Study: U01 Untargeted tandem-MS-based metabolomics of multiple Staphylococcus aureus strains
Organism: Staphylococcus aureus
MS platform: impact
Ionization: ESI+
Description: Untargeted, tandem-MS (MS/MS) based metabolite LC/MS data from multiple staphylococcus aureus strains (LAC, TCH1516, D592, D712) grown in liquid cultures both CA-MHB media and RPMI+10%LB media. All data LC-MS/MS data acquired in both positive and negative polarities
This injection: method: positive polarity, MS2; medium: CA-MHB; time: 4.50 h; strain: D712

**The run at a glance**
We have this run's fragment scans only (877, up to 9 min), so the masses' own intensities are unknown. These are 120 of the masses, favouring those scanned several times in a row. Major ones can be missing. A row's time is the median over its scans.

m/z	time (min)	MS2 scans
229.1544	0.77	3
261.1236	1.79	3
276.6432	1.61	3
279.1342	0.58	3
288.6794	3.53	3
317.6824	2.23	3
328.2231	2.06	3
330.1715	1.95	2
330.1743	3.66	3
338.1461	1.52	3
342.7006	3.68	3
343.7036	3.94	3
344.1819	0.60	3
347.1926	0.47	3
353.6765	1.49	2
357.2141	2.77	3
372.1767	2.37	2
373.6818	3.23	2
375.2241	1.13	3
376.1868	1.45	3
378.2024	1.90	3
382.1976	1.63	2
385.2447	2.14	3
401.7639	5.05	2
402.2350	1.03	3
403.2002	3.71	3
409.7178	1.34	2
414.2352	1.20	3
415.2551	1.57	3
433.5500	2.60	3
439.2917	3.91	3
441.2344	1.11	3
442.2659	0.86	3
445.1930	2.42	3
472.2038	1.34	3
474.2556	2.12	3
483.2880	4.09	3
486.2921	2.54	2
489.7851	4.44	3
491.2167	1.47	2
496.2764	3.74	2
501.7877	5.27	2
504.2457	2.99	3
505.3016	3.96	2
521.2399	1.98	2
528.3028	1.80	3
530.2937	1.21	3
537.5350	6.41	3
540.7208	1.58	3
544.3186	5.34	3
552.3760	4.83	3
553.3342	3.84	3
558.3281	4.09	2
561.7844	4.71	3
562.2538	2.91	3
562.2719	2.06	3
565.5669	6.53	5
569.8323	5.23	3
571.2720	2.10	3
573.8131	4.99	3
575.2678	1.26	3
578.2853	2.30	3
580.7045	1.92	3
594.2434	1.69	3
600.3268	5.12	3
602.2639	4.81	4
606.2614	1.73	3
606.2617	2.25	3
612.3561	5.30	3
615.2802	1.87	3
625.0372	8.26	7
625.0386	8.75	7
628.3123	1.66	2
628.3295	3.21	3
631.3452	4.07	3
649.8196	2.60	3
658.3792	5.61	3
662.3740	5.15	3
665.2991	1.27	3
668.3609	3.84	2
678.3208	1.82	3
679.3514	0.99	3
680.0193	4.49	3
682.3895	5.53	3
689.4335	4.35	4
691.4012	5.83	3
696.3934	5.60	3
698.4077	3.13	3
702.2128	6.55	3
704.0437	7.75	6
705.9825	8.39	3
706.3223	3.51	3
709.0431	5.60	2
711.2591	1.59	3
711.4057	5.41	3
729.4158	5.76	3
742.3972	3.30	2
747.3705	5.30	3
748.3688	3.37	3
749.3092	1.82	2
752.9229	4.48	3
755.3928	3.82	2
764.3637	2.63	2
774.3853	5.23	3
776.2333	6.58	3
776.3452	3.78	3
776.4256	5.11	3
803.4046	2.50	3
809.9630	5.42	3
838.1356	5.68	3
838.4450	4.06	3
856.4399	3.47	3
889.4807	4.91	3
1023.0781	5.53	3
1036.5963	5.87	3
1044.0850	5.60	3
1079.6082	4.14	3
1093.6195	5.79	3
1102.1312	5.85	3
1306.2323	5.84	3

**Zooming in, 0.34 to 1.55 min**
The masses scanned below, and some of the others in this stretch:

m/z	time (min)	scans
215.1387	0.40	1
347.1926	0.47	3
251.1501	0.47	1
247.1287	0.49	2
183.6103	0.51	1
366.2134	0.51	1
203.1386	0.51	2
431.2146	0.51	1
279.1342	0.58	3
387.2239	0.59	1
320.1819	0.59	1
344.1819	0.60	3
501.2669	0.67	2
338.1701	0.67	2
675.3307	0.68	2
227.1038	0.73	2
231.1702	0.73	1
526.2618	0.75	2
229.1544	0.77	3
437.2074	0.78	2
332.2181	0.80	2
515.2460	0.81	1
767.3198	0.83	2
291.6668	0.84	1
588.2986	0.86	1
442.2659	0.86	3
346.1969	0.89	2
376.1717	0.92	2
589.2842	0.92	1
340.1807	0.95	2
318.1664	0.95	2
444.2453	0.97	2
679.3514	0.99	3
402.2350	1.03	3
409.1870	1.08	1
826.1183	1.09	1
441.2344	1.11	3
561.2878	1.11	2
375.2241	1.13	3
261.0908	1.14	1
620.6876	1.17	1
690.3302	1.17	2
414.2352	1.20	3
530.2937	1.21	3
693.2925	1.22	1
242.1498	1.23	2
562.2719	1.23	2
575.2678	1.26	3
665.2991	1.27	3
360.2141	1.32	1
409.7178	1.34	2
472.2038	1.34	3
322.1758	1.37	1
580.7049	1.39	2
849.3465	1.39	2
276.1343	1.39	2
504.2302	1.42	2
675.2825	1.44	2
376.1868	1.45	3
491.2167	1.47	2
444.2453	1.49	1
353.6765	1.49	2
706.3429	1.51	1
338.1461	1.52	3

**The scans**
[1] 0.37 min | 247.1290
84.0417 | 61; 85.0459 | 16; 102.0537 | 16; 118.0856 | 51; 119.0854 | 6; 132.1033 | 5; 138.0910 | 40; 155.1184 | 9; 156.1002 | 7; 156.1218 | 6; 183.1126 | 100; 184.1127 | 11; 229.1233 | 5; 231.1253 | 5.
Precursor loses CH2O2 + H2O to 183.1126, C5H7NO3 to 118.0856. Assigned product ions: 183.1126 C9H15N2O2+, 156.1002 C8H14NO2+, 155.1184 C8H15N2O+, 138.0910 C8H12NO+, 118.0856 C5H12NO2+, 102.0537 C4H8NO2+. Tentatively H-glu-val-oh, CC(C)C(NC(=O)C(N)CCC(=O)O)C(=O)O or a related isomer (C10H18N2O5, [M+H]+). Confidence 0.62.

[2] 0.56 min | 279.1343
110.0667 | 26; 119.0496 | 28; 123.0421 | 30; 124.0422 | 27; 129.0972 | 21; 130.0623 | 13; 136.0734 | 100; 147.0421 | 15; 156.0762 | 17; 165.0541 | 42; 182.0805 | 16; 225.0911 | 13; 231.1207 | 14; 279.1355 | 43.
Candidate ion formulas, none certain: C14H19N2O4+, score 0.73. The first would be C14H18N2O4 as [M+H]+. If C14H19N2O4+: assigned ions: 165.0541 C9H9O3+, 123.0421 C7H7O2+.

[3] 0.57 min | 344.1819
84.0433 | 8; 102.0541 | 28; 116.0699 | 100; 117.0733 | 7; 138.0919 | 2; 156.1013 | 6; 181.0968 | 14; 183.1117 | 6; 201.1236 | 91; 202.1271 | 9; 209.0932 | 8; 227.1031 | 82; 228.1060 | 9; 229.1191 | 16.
Assigned ions: 227.1031 C10H15N2O4+, 201.1236 C9H17N2O3+, 181.0968 C9H13N2O2+, 116.0699 C5H10NO2+, 102.0541 C4H8NO2+, 84.0433 C4H6NO+. Tentatively Glu-Val-Pro, CC(C)C(NC(=O)C(N)CCC(=O)O)C(=O)N1CCCC1C(=O)O or a related isomer (C15H25N3O6, [M+H]+). Confidence 0.56.

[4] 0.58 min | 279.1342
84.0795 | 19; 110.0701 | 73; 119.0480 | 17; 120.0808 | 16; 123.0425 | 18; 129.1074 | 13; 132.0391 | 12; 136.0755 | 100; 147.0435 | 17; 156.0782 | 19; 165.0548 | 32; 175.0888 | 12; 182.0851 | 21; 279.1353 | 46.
Low-mass fragments fit 120.0808 C8H10N+, 84.0795 C5H10N+. Possible markers: 120.0808 (phenylalanine immonium), 84.0795 (lysine or pipecolate immonium).

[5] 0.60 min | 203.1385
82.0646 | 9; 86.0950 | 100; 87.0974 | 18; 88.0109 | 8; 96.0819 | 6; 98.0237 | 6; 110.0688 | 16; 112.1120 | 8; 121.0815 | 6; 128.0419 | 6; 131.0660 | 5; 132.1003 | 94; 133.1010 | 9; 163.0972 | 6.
Ion C9H19N2O3+, likely [M+H]+ of C9H18N2O3; structure open. A better scan would help confirm this. Confidence 0.88.
Candidates for C9H18N2O3 [M+H]+, with the chance of each: H-Beta-Ala-Leu-OH, CC(C)CC(NC(=O)CCN)C(=O)O (13%) | Ala-Ile, CCC(C)C(NC(=O)C(C)N)C(=O)O (13%) | Ala-Leu, CC(C)CC(NC(=O)C(C)N)C(=O)O (12%) | not listed (62%)

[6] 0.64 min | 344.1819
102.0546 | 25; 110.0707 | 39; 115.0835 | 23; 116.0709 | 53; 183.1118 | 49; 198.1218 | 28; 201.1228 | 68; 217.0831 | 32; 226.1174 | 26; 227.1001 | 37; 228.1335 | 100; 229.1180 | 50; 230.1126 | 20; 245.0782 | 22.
Precursor loses C6H10O4 to 198.1218. Ion C15H26N3O6+, likely [M+H]+ of C15H25N3O6; structure open. Confidence 0.80.
Candidates for C15H25N3O6 [M+H]+, with the chance of each: Glu-Val-Pro, CC(C)C(NC(=O)C(N)CCC(=O)O)C(=O)N1CCCC1C(=O)O (14%) | Val-Glu-Pro, CC(C)C(N)C(=O)NC(CCC(=O)O)C(=O)N1CCCC1C(=O)O (7%) | NC(CCCCNC(=O)CCC(=O)O)C(=O)N1CCCC1C(=O)O (in silico) (3%) | not listed (76%)

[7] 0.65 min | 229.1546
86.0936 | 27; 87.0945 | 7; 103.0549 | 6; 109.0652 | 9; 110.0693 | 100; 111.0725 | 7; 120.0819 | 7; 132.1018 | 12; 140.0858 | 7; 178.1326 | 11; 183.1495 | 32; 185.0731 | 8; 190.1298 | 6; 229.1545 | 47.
Precursor loses CH2O2 to 183.1495. The ion is C11H21N2O3+. A better scan would help confirm this.

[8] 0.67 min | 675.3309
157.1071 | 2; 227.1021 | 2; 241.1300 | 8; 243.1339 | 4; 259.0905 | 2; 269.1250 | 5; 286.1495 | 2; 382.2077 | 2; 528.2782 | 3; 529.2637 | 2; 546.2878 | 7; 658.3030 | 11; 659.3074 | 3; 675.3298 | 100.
Precursor loses NH3 to 658.3030, C5H7NO3 to 546.2878. Assigned product ions: 658.3030 C27H44N7O12+, 157.1071 C6H13N4O+. Ion C27H47N8O12+, likely [M+H]+ of C27H46N8O12; structure open. Confidence 0.88. Likely class: Polypeptides.
Candidates for C27H46N8O12 [M+H]+, with the chance of each: CC(C)CC(NC(=O)C(CCC(=O)O)NC(=O)C(N)CCCN=C(N)N)C(=O)NC(CCC(=O)O)C(=O)NC(CCC(=O)O)C(=O)O (16%) | CCC(C)C(NC(=O)C(CCC(=O)O)NC(=O)C(N)CCCNC(=N)N)C(=O)NC(CCC(=O)O)C(=O)NC(CCC(=O)O)C(=O)O (in silico) (5%) | not listed (79%)

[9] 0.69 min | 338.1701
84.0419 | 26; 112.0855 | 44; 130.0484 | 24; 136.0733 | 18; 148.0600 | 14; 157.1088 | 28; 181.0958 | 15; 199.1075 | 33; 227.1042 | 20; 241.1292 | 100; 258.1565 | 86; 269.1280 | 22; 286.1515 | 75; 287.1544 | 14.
Candidate ion formulas, none certain: C16H24N3O5+, score 0.17.

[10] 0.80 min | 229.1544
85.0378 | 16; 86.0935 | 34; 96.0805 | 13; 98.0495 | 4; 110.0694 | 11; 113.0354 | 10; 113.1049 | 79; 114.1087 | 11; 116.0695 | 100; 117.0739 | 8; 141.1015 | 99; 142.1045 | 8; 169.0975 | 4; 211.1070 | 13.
Ion C11H21N2O3+, likely [M+H]+ of C11H20N2O3; structure open. A better scan would help confirm this. Confidence 0.90.
Candidates for C11H20N2O3 [M+H]+, with the chance of each: Leucylproline, CC(C)CC(N)C(=O)N1CCCC1C(=O)O (27%) | H-Ile-Pro-OH, CCC(C)C(N)C(=O)N1CCCC1C(=O)O (14%) | not listed (59%)

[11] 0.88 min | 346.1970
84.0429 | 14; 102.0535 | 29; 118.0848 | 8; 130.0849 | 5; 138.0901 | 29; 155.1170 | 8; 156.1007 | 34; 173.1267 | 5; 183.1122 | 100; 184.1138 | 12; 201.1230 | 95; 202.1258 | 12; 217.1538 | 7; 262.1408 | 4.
Assigned ions: 201.1230 C9H17N2O3+, 183.1122 C9H15N2O2+, 156.1007 C8H14NO2+. Ion C15H28N3O6+, likely [M+H]+ of C15H27N3O6; structure open. Confidence 0.85.
Candidates for C15H27N3O6 [M+H]+, with the chance of each: Glu-Val-Val, CC(C)C(NC(=O)C(NC(=O)C(N)CCC(=O)O)C(C)C)C(=O)O (47%) | not listed (53%)

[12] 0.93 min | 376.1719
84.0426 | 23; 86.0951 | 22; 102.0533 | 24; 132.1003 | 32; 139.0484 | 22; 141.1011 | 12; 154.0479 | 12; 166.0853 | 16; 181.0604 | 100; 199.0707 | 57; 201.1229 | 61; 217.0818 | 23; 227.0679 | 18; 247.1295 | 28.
Precursor loses C5H7NO3 to 247.1295. Assigned ions: 201.1229 C9H17N2O3+, 199.0707 C8H11N2O4+, 181.0604 C8H9N2O3+. Tentatively Glu-Asp-Leu, CC(C)CC(NC(=O)C(CC(=O)O)NC(=O)C(N)CCC(=O)O)C(=O)O or a related isomer (C15H25N3O8, [M+H]+). Confidence 0.50.
Candidates for C15H25N3O8 [M+H]+, with the chance of each: Glu-Asp-Leu, CC(C)CC(NC(=O)C(CC(=O)O)NC(=O)C(N)CCC(=O)O)C(=O)O (18%) | Glu-Asp-Ile, CCC(C)C(NC(=O)C(CC(=O)O)NC(=O)C(N)CCC(=O)O)C(=O)O (8%) | not listed (74%)

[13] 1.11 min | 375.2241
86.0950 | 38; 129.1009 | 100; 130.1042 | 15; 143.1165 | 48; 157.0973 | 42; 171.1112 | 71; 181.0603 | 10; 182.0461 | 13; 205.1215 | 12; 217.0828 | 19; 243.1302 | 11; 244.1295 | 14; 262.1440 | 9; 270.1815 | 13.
Fragment formulas: 171.1112 C8H15N2O2+, 157.0973 C7H13N2O2+, 143.1165 C7H15N2O+, 129.1009 C6H13N2O+. Ion C16H31N4O6+, likely [M+H]+ of C16H30N4O6; structure open. Confidence 0.76.

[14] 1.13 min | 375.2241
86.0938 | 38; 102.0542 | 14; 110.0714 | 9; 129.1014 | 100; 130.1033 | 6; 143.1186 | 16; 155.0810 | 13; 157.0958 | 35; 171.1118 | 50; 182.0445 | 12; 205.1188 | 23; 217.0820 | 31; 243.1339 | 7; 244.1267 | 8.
Assigned ions: 217.0820 C8H13N2O5+, 171.1118 C8H15N2O2+, 157.0958 C7H13N2O2+, 129.1014 C6H13N2O+. Ion C16H31N4O6+, likely [M+H]+ of C16H30N4O6; structure open. Confidence 0.78.

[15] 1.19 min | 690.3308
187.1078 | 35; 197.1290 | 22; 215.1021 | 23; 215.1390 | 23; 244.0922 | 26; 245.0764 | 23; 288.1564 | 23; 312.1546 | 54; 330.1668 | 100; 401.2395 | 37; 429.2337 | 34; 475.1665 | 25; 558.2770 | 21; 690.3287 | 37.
Assigned ions: 475.1665 C18H27N4O11+, 215.1390 C10H19N2O3+, 197.1290 C10H17N2O2+, 187.1078 C8H15N2O3+. Ion C28H48N7O13+, likely [M+H]+ of C28H47N7O13; structure open. Confidence 0.81.

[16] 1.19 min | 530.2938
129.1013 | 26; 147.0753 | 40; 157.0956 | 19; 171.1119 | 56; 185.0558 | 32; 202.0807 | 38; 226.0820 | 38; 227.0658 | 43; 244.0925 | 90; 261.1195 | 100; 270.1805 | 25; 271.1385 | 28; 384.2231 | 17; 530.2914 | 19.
Peaks explained: 202.0807 C7H12N3O4+, 171.1119 C8H15N2O2+, 147.0753 C5H11N2O3+, 129.1013 C6H13N2O+. Tentatively CCC(C)C(N)C(=O)NCC(=O)NC(C(=O)NC(CC(N)=O)C(=O)NC(CCC(N)=O)C(=O)O)C(C)C or a related isomer (C22H39N7O8, [M+H]+). Confidence 0.51. Likely class: Polypeptides.
Candidates for C22H39N7O8 [M+H]+, with the chance of each: CCC(C)C(N)C(=O)NCC(=O)NC(C(=O)NC(CC(N)=O)C(=O)NC(CCC(N)=O)C(=O)O)C(C)C (14%) | CC(C)CC(N)C(=O)NCC(=O)NC(C(=O)NC(CC(N)=O)C(=O)NC(CCC(N)=O)C(=O)O)C(C)C (in silico) (3%) | not listed (83%)

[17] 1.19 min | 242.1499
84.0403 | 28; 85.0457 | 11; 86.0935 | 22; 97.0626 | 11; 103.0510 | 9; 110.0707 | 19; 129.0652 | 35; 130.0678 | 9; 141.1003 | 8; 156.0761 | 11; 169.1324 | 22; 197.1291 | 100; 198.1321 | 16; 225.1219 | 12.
Precursor loses NH3 to 225.1219, CH3NO to 197.1291. Assigned ions: 197.1291 C10H17N2O2+, 129.0652 C5H9N2O2+. Best ion formula, uncertain: C11H20N3O3+. Confidence 0.57. Likely class: Carboxylic acids and derivatives.
Candidates for C11H19N3O3 [M+H]+, with the chance of each: CC(C)CC(NC(=O)C1CCC(=O)N1)C(N)=O (6%) | CCC(C)C(NC(=O)C1CCC(=O)N1)C(N)=O (in silico) (5%) | CC(C)CC1NC(=O)C(CCC(N)=O)NC1=O (4%) | not listed (85%)

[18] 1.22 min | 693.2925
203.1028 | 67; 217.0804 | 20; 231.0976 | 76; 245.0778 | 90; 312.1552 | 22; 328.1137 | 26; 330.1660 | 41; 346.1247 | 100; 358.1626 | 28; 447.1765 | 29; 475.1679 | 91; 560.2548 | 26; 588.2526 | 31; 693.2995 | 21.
Assigned product ions: 588.2526 C24H38N5O12+, 475.1679 C18H27N4O11+, 447.1765 C15H31N2O13+. Ion C27H45N6O15+, likely [M+H]+ of C27H44N6O15; structure open. Confidence 0.94.

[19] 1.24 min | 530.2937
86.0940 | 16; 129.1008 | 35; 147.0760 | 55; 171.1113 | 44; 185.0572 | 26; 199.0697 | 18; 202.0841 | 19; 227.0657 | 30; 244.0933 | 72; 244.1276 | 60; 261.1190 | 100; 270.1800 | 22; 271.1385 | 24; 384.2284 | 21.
Assigned product ions: 261.1190 C9H17N4O5+, 147.0760 C5H11N2O3+. Tentatively CCC(C)C(N)C(=O)NCC(=O)NC(C(=O)NC(CC(N)=O)C(=O)NC(CCC(N)=O)C(=O)O)C(C)C or a related isomer (C22H39N7O8, [M+H]+). Confidence 0.50.
Candidates for C22H39N7O8 [M+H]+, with the chance of each: CCC(C)C(N)C(=O)NCC(=O)NC(C(=O)NC(CC(N)=O)C(=O)NC(CCC(N)=O)C(=O)O)C(C)C (13%) | CC(C)CC(N)C(=O)NCC(=O)NC(C(=O)NC(CC(N)=O)C(=O)NC(CCC(N)=O)C(=O)O)C(C)C (in silico) (3%) | not listed (84%)

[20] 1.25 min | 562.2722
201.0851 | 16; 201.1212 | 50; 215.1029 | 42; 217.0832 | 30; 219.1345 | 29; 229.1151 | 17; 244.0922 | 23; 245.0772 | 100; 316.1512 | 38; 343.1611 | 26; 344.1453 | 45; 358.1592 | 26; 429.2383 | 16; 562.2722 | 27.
Peaks explained: 344.1453 C14H22N3O7+, 245.0772 C9H13N2O6+, 215.1029 C9H15N2O4+, 201.1212 C9H17N2O3+. Ion C23H40N5O11+, likely [M+H]+ of C23H39N5O11; structure open. Confidence 0.77.

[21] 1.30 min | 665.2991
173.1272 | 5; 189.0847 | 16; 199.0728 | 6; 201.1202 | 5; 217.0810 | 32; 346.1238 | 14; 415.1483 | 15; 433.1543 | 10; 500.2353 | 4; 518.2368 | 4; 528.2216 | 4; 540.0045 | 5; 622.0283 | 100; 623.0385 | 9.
Ion C26H45N6O14+, likely [M+H]+ of C26H44N6O14; structure open. Much of the strong signal is not assigned to this ion.

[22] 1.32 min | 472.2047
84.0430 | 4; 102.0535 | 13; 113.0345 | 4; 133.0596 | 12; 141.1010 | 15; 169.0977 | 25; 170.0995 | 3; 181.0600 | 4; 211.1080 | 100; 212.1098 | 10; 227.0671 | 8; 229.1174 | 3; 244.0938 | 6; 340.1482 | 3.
Assigned product ions: 211.1080 C10H15N2O3+, 169.0977 C8H13N2O2+. Best ion formula, uncertain: C19H30N5O9+. Confidence 0.59.

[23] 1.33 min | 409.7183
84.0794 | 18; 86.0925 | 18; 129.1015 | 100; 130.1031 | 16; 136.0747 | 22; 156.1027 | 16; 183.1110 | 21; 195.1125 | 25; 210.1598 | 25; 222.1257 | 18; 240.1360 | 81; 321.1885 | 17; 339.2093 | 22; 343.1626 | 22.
Low-mass fragments fit 84.0794 C5H10N+. Possible markers: 84.0794 (lysine or pipecolate immonium).

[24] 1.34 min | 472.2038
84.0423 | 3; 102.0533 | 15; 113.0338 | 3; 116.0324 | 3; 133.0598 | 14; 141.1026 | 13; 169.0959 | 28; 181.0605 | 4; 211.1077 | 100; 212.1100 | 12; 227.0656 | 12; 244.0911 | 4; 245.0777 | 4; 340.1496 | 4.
Assigned product ions: 211.1077 C10H15N2O3+, 169.0959 C8H13N2O2+. Best ion formula, uncertain: C19H30N5O9+. Confidence 0.59.

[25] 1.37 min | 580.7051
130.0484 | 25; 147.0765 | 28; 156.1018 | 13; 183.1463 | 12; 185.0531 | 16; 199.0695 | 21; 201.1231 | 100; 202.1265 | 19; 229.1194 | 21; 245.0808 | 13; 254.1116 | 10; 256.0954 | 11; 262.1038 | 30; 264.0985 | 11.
Unknown.

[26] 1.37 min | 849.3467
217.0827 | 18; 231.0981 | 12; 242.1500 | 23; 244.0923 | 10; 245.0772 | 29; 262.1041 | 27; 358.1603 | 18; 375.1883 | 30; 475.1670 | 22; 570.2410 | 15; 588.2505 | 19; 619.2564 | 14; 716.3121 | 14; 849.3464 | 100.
Best ion formula, uncertain: C33H53N8O18+. Confidence 0.67.

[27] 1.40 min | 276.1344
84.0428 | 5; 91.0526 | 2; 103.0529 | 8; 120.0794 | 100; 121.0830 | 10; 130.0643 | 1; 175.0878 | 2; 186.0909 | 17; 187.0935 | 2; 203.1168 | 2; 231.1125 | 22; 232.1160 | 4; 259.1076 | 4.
Precursor loses CH3NO to 231.1125. Fragment formulas: 231.1125 C13H15N2O2+, 186.0909 C12H12NO+, 120.0794 C8H10N+, 103.0529 C8H7+. Tentatively Cyclo(S-Phe-S-Gln), NC(=O)CCC1NC(=O)C(Cc2ccccc2)NC1=O or a related isomer (C14H17N3O3, [M+H]+). Confidence 0.66. Likely class: Carboxylic acids and derivatives.

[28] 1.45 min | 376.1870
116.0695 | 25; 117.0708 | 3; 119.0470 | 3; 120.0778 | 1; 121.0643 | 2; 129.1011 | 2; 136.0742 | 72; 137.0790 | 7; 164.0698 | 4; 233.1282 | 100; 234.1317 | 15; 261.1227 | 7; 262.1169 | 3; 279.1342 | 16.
Assigned ions: 233.1282 C13H17N2O2+, 136.0742 C8H10NO+, 116.0695 C5H10NO2+. Tentatively Pro-Tyr-Pro, O=C(NC(Cc1ccc(O)cc1)C(=O)N1CCCC1C(=O)O)C1CCCN1 or a related isomer (C19H25N3O5, [M+H]+). Confidence 0.64.

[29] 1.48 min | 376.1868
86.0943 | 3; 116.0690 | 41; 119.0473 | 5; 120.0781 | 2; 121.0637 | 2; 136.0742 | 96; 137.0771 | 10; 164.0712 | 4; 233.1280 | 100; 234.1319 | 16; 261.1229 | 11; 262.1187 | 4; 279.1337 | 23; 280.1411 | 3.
Assigned ions: 233.1280 C13H17N2O2+, 136.0742 C8H10NO+, 116.0690 C5H10NO2+. Tentatively Pro-Tyr-Pro, O=C(NC(Cc1ccc(O)cc1)C(=O)N1CCCC1C(=O)O)C1CCCN1 or a related isomer (C19H25N3O5, [M+H]+). Confidence 0.64. Likely class: Polypeptides.

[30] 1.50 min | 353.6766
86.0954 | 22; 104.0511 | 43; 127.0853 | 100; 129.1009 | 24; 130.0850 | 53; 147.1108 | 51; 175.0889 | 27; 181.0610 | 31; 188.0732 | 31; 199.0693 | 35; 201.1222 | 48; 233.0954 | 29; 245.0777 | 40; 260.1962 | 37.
Low-mass fragments fit 147.1108 C6H15N2O2+, 86.0954 C5H12N+. Possible markers: 86.0954 (leucine or isoleucine immonium).

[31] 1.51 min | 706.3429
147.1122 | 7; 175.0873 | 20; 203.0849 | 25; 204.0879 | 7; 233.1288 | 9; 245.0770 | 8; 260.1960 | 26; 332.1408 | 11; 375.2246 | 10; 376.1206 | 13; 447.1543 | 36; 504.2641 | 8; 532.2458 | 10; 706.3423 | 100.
Ion C29H52N7O11S+, likely [M+H]+ of C29H51N7O11S; structure open. Confidence 0.92.

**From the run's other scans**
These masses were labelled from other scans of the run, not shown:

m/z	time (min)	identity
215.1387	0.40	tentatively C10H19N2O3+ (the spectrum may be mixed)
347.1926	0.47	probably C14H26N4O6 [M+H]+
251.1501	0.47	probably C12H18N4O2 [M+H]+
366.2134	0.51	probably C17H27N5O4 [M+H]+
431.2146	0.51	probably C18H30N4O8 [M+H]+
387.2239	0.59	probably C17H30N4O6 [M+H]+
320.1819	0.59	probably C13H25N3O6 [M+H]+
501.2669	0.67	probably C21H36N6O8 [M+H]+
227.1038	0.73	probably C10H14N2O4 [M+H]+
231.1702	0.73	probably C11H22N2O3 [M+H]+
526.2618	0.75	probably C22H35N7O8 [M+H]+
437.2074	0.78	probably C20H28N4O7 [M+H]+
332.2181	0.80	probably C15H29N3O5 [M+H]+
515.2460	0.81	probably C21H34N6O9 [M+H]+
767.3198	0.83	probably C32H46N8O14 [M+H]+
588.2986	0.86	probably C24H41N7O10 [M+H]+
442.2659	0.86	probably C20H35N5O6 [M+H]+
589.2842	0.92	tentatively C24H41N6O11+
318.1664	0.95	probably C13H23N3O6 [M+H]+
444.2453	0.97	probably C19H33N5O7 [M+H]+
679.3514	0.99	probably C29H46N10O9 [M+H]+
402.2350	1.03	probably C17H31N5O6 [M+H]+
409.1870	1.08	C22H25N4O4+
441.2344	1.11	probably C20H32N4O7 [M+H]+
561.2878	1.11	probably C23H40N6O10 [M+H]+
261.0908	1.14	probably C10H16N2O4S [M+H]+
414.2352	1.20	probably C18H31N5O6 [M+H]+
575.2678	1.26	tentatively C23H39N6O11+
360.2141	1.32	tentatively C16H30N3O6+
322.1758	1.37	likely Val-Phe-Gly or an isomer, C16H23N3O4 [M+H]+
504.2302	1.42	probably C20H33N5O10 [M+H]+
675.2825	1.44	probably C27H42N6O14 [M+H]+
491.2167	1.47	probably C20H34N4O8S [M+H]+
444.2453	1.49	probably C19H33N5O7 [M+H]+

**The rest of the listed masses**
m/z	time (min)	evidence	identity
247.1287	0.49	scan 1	tentatively H-glu-val-oh or an isomer, C10H18N2O5 [M+H]+
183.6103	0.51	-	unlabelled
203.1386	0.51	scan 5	probably C9H18N2O3 [M+H]+
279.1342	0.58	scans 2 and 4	unlabelled
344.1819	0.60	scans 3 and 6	tentatively Glu-Val-Pro or an isomer, C15H25N3O6 [M+H]+
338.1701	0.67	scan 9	unlabelled
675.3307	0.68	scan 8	probably C27H46N8O12 [M+H]+
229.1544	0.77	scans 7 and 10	probably C11H20N2O3 [M+H]+
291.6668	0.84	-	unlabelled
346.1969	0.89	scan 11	probably C15H27N3O6 [M+H]+
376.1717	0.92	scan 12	tentatively Glu-Asp-Leu or an isomer, C15H25N3O8 [M+H]+
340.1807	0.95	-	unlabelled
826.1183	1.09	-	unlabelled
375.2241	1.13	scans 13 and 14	probably C16H30N4O6 [M+H]+
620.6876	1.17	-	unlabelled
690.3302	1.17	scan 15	probably C28H47N7O13 [M+H]+
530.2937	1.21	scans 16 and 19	tentatively CCC(C)C(N)C(=O)NCC(=O)NC(C(=O)NC(CC(N)=O)C(=O)NC(CCC(N)=O)C(=O)O)C(C)C or an isomer, C22H39N7O8 [M+H]+
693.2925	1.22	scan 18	probably C27H44N6O15 [M+H]+
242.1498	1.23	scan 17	tentatively C11H20N3O3+
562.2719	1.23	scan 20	probably C23H39N5O11 [M+H]+
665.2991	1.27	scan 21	probably C26H44N6O14 [M+H]+ (the spectrum may be mixed)
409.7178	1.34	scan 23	unlabelled
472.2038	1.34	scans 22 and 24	tentatively C19H30N5O9+
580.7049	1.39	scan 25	unlabelled
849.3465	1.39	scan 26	tentatively C33H53N8O18+
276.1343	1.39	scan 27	tentatively Cyclo(S-Phe-S-Gln) or an isomer, C14H17N3O3 [M+H]+
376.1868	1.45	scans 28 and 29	tentatively Pro-Tyr-Pro or an isomer, C19H25N3O5 [M+H]+
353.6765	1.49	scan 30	unlabelled
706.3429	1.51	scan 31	probably C29H51N7O11S [M+H]+
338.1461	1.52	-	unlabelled